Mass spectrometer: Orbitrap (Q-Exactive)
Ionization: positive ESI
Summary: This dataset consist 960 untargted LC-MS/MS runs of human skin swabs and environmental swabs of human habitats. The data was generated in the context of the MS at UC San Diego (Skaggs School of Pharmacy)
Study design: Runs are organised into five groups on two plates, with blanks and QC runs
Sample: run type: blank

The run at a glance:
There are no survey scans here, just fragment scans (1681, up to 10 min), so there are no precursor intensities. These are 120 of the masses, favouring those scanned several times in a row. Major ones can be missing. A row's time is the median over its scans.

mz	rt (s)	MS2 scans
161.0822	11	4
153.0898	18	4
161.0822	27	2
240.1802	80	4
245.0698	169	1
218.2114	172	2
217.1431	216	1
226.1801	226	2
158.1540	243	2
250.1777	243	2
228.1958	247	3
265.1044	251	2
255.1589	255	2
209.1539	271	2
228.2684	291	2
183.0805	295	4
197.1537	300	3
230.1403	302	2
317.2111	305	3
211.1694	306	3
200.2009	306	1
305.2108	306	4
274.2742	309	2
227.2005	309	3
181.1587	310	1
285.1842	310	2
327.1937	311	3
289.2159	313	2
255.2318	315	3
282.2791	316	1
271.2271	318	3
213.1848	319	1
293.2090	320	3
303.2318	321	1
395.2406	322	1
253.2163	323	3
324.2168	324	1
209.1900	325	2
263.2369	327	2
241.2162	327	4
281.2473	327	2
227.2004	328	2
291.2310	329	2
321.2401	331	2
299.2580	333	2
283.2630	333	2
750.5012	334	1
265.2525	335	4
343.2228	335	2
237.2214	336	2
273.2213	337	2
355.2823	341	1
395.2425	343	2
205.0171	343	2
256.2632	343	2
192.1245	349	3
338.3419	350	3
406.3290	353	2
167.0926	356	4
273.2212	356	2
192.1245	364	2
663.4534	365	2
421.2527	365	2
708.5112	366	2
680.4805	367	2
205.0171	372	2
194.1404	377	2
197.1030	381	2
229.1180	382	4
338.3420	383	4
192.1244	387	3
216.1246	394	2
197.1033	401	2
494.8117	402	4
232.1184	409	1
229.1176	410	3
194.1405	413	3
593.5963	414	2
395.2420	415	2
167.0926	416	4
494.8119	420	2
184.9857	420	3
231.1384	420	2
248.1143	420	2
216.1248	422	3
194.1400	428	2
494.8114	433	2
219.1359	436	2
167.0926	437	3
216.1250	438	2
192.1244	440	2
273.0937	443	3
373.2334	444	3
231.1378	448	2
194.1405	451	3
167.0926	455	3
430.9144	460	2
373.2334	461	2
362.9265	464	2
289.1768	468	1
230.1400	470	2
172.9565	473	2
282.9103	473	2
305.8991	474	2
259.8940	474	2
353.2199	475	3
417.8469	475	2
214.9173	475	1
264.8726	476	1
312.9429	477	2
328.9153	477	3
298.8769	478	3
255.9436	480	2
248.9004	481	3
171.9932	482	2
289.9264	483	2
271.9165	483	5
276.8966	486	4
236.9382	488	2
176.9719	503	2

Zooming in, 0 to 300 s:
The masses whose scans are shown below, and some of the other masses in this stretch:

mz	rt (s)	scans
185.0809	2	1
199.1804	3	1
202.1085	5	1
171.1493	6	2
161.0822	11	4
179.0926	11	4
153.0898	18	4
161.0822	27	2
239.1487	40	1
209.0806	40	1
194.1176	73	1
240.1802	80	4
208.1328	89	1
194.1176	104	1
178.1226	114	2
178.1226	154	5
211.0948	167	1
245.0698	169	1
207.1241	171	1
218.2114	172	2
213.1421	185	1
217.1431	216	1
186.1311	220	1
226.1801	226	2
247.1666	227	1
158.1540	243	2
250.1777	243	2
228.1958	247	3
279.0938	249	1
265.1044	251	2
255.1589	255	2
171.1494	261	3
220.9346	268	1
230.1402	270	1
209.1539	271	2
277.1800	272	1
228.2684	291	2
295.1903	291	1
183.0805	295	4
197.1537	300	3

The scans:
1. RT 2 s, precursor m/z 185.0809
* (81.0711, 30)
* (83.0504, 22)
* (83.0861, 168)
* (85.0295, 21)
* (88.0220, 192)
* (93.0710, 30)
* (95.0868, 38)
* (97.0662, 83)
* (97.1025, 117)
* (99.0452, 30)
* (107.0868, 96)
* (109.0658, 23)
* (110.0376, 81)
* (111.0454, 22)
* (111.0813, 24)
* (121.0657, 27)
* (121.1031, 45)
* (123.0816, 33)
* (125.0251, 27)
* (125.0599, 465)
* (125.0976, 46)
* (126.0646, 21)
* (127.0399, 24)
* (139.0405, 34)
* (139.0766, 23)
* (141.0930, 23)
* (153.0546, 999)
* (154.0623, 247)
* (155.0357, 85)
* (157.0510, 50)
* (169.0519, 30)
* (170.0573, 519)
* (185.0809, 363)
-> Ion C9H13O4+, likely [M+H]+ of C9H12O4; structure open.
Assigned peaks:
- 185.0809: C9H13O4+ precursor
- 170.0573: C8H10O4+•
- 157.0510: C7H9O4+ (C2H4 lost)
- 154.0623: C8H10O3+•
- 153.0546: C8H9O3+ (CH4O lost)
- 125.0599: C7H9O2+ (C2H4O2 lost)
- 107.0868: C8H11+ (CH2O4 lost)
- 97.1025: C7H13+ (C2O4 lost)
- 83.0861: C6H11+

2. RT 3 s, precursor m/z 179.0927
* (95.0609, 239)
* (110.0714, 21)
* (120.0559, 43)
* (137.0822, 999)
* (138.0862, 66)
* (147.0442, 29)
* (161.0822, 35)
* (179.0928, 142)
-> Composition C8H11N4O+; not identified further.
Assigned peaks:
- 179.0928: C8H11N4O+ precursor
- 137.0822: C6H9N4+ (C2H2O lost)
- 120.0559: C6H6N3+ (C2H5NO lost)
- 95.0609: C5H7N2+ (C3H4N2O lost)

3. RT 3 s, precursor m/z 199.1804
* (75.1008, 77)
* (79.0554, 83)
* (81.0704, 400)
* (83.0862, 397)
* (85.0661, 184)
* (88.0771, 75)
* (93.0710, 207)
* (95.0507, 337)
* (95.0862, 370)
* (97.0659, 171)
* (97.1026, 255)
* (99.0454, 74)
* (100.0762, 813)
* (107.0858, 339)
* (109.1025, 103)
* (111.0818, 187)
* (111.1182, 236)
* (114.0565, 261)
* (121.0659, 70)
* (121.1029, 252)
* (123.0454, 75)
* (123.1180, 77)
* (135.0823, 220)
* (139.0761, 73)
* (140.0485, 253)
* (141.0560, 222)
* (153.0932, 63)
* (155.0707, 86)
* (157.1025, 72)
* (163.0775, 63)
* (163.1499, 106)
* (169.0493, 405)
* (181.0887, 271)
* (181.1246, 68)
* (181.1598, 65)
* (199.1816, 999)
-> Composition C11H23N2O+; not identified further. Another ion of the same compound would help confirm this.
Assigned peaks:
- 199.1816: C11H23N2O+ precursor
- 123.1180: C9H15+ (C2H8N2O lost)
- 111.1182: C8H15+ (C3H8N2O lost)
- 111.0818: C7H11O+ (C4H12N2 lost)
- 109.1025: C8H13+ (C3H10N2O lost)
- 107.0858: C8H11+
- 100.0762: C5H10NO+ (C6H13N lost)
- 97.0659: C6H9O+
- 95.0862: C7H11+
- 93.0710: C7H9+
- 85.0661: C5H9O+
- 83.0862: C6H11+
- 81.0704: C6H9+
- 79.0554: C6H7+

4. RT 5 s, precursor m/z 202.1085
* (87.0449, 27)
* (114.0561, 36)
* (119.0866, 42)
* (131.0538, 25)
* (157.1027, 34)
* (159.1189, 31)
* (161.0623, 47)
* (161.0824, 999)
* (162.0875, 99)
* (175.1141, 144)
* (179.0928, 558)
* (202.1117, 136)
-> Composition C10H12N5+; not identified further.
Assigned peaks:
- 202.1117: C10H12N5+ precursor
- 161.0824: C8H9N4+ (C2H3N lost)

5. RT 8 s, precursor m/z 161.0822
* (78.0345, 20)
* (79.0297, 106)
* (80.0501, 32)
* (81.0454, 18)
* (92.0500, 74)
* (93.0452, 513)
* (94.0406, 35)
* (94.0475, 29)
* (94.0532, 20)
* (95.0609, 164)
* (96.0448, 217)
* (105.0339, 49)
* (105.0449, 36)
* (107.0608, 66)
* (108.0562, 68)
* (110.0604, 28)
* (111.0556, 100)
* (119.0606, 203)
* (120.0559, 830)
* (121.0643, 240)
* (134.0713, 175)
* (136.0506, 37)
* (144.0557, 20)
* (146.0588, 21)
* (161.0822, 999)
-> Composition C8H9N4+; not identified further.
Assigned peaks:
- 161.0822: C8H9N4+ precursor
- 134.0713: C7H8N3+ (HCN lost)
- 121.0643: C6H7N3+•
- 120.0559: C6H6N3+ (C2H3N lost)
- 119.0606: C7H7N2+ (CH2N2 lost)
- 108.0562: C5H6N3+ (C3H3N lost)
- 107.0608: C6H7N2+ (C2H2N2 lost)
- 105.0449: C6H5N2+ (C2H4N2 lost)
- 95.0609: C5H7N2+ (C3H2N2 lost)
- 94.0406: C4H4N3+ (C4H5N lost)
- 93.0452: C5H5N2+ (C3H4N2 lost)
- 92.0500: C6H6N+ (C2H3N3 lost)
- 79.0297: C4H3N2+ (C4H6N2 lost)

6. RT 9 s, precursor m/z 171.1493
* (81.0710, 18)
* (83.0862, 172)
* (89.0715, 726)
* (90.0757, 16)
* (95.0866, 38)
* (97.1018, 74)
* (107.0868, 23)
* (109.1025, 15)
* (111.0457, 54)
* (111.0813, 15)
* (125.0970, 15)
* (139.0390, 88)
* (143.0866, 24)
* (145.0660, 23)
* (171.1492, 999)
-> Ion C9H19N2O+, likely [M+H]+ of C9H18N2O; structure open.
Possible structures for C9H18N2O [M+H]+ (probability):
- 3-Cyclohexyl-1,1-dimethylurea, CN(C)C(=O)NC1CCCCC1, p=0.25
- 1-Cyclohexyl-3-ethylurea, CCNC(=O)NC1CCCCC1, p=0.05
- none of these, p=0.70
Assigned peaks:
- 171.1492: C9H19N2O+ precursor
- 97.1018: C7H13+ (C2H6N2O lost)
- 95.0866: C7H11+ (C2H8N2O lost)
- 89.0715: C3H9N2O+ (C6H10 lost)
- 83.0862: C6H11+ (C3H8N2O lost)

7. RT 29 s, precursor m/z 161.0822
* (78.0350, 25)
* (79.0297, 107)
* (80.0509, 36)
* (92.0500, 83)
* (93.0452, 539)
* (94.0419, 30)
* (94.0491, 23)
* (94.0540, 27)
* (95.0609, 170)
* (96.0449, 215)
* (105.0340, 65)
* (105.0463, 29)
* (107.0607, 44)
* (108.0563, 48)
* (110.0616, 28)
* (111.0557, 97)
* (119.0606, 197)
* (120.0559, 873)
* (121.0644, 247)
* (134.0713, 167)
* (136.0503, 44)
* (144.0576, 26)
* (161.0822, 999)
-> Composition C8H9N4+; not identified further.
Assigned peaks:
- 161.0822: C8H9N4+ precursor
- 134.0713: C7H8N3+ (HCN lost)
- 121.0644: C6H7N3+•
- 120.0559: C6H6N3+ (C2H3N lost)
- 119.0606: C7H7N2+ (CH2N2 lost)
- 108.0563: C5H6N3+ (C3H3N lost)
- 107.0607: C6H7N2+ (C2H2N2 lost)
- 95.0609: C5H7N2+ (C3H2N2 lost)
- 93.0452: C5H5N2+ (C3H4N2 lost)
- 92.0500: C6H6N+ (C2H3N3 lost)
- 79.0297: C4H3N2+ (C4H6N2 lost)

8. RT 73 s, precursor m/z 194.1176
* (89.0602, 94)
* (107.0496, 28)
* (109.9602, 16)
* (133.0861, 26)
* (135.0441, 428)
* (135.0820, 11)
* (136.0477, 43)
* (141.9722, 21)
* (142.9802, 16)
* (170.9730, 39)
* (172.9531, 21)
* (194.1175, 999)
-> Composition C11H16NO2+; not identified further.
Assigned peaks:
- 194.1175: C11H16NO2+ precursor
- 135.0441: C8H7O2+ (C3H9N lost)
- 107.0496: C7H7O+ (C4H9NO lost)

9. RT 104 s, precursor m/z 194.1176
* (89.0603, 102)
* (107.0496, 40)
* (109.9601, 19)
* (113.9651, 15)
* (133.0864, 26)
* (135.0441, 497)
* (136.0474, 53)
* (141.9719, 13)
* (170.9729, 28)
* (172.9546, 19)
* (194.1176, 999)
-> Composition C11H16NO2+; not identified further.
Assigned peaks:
- 194.1176: C11H16NO2+ precursor
- 135.0441: C8H7O2+ (C3H9N lost)
- 107.0496: C7H7O+ (C4H9NO lost)

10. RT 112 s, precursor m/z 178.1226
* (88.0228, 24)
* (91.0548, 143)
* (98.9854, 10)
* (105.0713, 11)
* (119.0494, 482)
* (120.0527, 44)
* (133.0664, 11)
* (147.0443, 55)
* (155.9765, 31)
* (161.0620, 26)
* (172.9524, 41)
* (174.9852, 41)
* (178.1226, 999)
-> Composition C11H16NO+; not identified further.
Assigned peaks:
- 178.1226: C11H16NO+ precursor
- 119.0494: C8H7O+ (C3H9N lost)
- 91.0548: C7H7+ (C4H9NO lost)

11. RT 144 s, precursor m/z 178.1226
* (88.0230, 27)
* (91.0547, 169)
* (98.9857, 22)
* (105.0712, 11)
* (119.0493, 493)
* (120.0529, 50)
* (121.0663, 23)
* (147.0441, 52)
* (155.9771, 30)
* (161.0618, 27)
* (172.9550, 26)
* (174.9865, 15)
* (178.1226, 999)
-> Composition C11H16NO+; not identified further.
Assigned peaks:
- 178.1226: C11H16NO+ precursor
- 119.0493: C8H7O+ (C3H9N lost)
- 91.0547: C7H7+ (C4H9NO lost)

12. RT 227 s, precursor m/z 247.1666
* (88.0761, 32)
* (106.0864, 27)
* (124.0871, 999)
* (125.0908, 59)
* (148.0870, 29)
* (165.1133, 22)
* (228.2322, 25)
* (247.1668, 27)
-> Composition C12H19N6+; not identified further.
Assigned peaks:
- 247.1668: C12H19N6+ precursor
- 124.0871: C6H10N3+

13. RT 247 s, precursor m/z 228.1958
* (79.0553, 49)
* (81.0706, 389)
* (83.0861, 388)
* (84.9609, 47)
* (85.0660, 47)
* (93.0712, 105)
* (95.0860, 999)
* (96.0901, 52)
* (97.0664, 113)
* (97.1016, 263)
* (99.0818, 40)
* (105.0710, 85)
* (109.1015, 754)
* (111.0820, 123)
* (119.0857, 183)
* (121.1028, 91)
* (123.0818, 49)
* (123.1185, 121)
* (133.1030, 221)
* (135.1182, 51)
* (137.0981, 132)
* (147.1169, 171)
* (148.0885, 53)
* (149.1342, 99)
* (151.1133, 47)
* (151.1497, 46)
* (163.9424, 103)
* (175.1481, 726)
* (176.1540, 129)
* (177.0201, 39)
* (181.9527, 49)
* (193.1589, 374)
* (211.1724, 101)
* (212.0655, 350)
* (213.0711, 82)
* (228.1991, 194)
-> Composition C13H26NO2+; not identified further.
Assigned peaks:
- 228.1991: C13H26NO2+ precursor
- 193.1589: C13H21O+ (H2O + NH3 lost)
- 175.1481: C13H19+ (2 H2O + NH3 lost)
- 151.1133: C10H15O+
- 147.1169: C11H15+
- 135.1182: C10H15+
- 123.0818: C8H11O+
- 119.0857: C9H11+
- 109.1015: C8H13+
- 105.0710: C8H9+
- 97.1016: C7H13+
- 95.0860: C7H11+
- 93.0712: C7H9+
- 85.0660: C5H9O+
- 83.0861: C6H11+
- 81.0706: C6H9+
- 79.0553: C6H7+

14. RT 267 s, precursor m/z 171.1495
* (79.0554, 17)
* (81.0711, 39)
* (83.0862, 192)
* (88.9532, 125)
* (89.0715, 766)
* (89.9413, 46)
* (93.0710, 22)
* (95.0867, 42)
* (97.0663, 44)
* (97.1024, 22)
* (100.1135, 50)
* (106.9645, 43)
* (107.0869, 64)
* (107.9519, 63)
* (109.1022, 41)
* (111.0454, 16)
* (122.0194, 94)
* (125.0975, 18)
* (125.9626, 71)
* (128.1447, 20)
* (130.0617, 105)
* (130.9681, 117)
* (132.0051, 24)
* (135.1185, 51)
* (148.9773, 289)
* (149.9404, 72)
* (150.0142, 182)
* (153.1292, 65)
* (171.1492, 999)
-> Ion C9H19N2O+, likely [M+H]+ of C9H18N2O; structure open.
Possible structures for C9H18N2O [M+H]+ (probability):
- 1-Cyclohexyl-3-ethylurea, CCNC(=O)NC1CCCCC1, p=0.13
- none of these, p=0.87
Assigned peaks:
- 171.1492: C9H19N2O+ precursor
- 109.1022: C8H13+ (CH6N2O lost)
- 107.0869: C8H11+
- 95.0867: C7H11+ (C2H8N2O lost)
- 89.0715: C3H9N2O+ (C6H10 lost)
- 83.0862: C6H11+ (C3H8N2O lost)
- 81.0711: C6H9+ (C3H10N2O lost)

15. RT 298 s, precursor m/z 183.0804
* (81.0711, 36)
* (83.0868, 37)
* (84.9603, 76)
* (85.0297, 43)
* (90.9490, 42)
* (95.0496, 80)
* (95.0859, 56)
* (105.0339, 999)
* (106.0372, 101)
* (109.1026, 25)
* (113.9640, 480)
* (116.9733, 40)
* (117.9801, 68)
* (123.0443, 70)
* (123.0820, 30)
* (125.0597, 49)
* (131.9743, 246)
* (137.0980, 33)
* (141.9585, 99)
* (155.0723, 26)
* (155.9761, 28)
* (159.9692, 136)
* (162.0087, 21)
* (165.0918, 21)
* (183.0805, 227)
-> Best structure, with high confidence: Benzophenone, O=C(c1ccccc1)c1ccccc1 (C13H10O, [M+H]+). Class: Benzene and substituted derivatives.
Possible structures for C13H10O [M+H]+ (probability):
- Benzophenone, O=C(c1ccccc1)c1ccccc1, p=0.95
- none of these, p=0.05
Assigned peaks:
- 183.0805: C13H11O+ precursor
- 105.0339: C7H5O+ benzoyl
- 95.0496: C6H7O+ (C7H4 lost)

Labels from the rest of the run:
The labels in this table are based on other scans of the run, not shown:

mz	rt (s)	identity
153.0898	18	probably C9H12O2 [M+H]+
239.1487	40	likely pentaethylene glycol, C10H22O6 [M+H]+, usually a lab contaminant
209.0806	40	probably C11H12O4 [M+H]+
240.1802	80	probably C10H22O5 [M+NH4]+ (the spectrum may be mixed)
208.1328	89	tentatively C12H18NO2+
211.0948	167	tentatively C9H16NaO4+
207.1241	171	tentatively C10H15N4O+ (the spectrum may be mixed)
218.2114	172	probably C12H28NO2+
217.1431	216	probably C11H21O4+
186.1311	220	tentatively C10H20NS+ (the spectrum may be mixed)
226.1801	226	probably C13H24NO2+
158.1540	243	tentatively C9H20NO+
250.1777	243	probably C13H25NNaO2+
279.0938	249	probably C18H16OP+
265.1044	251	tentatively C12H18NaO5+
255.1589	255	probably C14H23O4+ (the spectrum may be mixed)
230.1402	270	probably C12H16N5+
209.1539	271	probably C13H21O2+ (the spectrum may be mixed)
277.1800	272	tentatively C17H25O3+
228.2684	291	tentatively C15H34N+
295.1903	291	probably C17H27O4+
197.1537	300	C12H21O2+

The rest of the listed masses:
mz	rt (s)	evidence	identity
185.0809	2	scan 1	probably C9H12O4 [M+H]+
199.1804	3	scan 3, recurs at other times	probably C11H23N2O+ (perhaps background, or a peak's tail)
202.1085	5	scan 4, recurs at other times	C10H12N5+ (perhaps background, or a peak's tail)
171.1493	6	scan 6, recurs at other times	probably C9H18N2O [M+H]+ (perhaps background, or a peak's tail)
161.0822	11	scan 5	C8H9N4+
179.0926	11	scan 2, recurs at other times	C8H11N4O+ (perhaps background, or a peak's tail)
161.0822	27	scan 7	C8H9N4+
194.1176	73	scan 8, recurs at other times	C11H16NO2+ (perhaps background, or a peak's tail)
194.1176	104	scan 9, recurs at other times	C11H16NO2+ (perhaps background, or a peak's tail)
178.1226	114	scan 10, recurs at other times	C11H16NO+ (perhaps background, or a peak's tail)
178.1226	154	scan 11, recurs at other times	C11H16NO+ (perhaps background, or a peak's tail)
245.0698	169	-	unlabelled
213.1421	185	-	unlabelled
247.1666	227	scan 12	C12H19N6+
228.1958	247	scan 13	C13H26NO2+
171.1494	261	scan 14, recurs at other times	probably C9H18N2O [M+H]+ (perhaps background, or a peak's tail)
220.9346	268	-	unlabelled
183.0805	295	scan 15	Benzophenone, C13H10O [M+H]+, usually a lab contaminant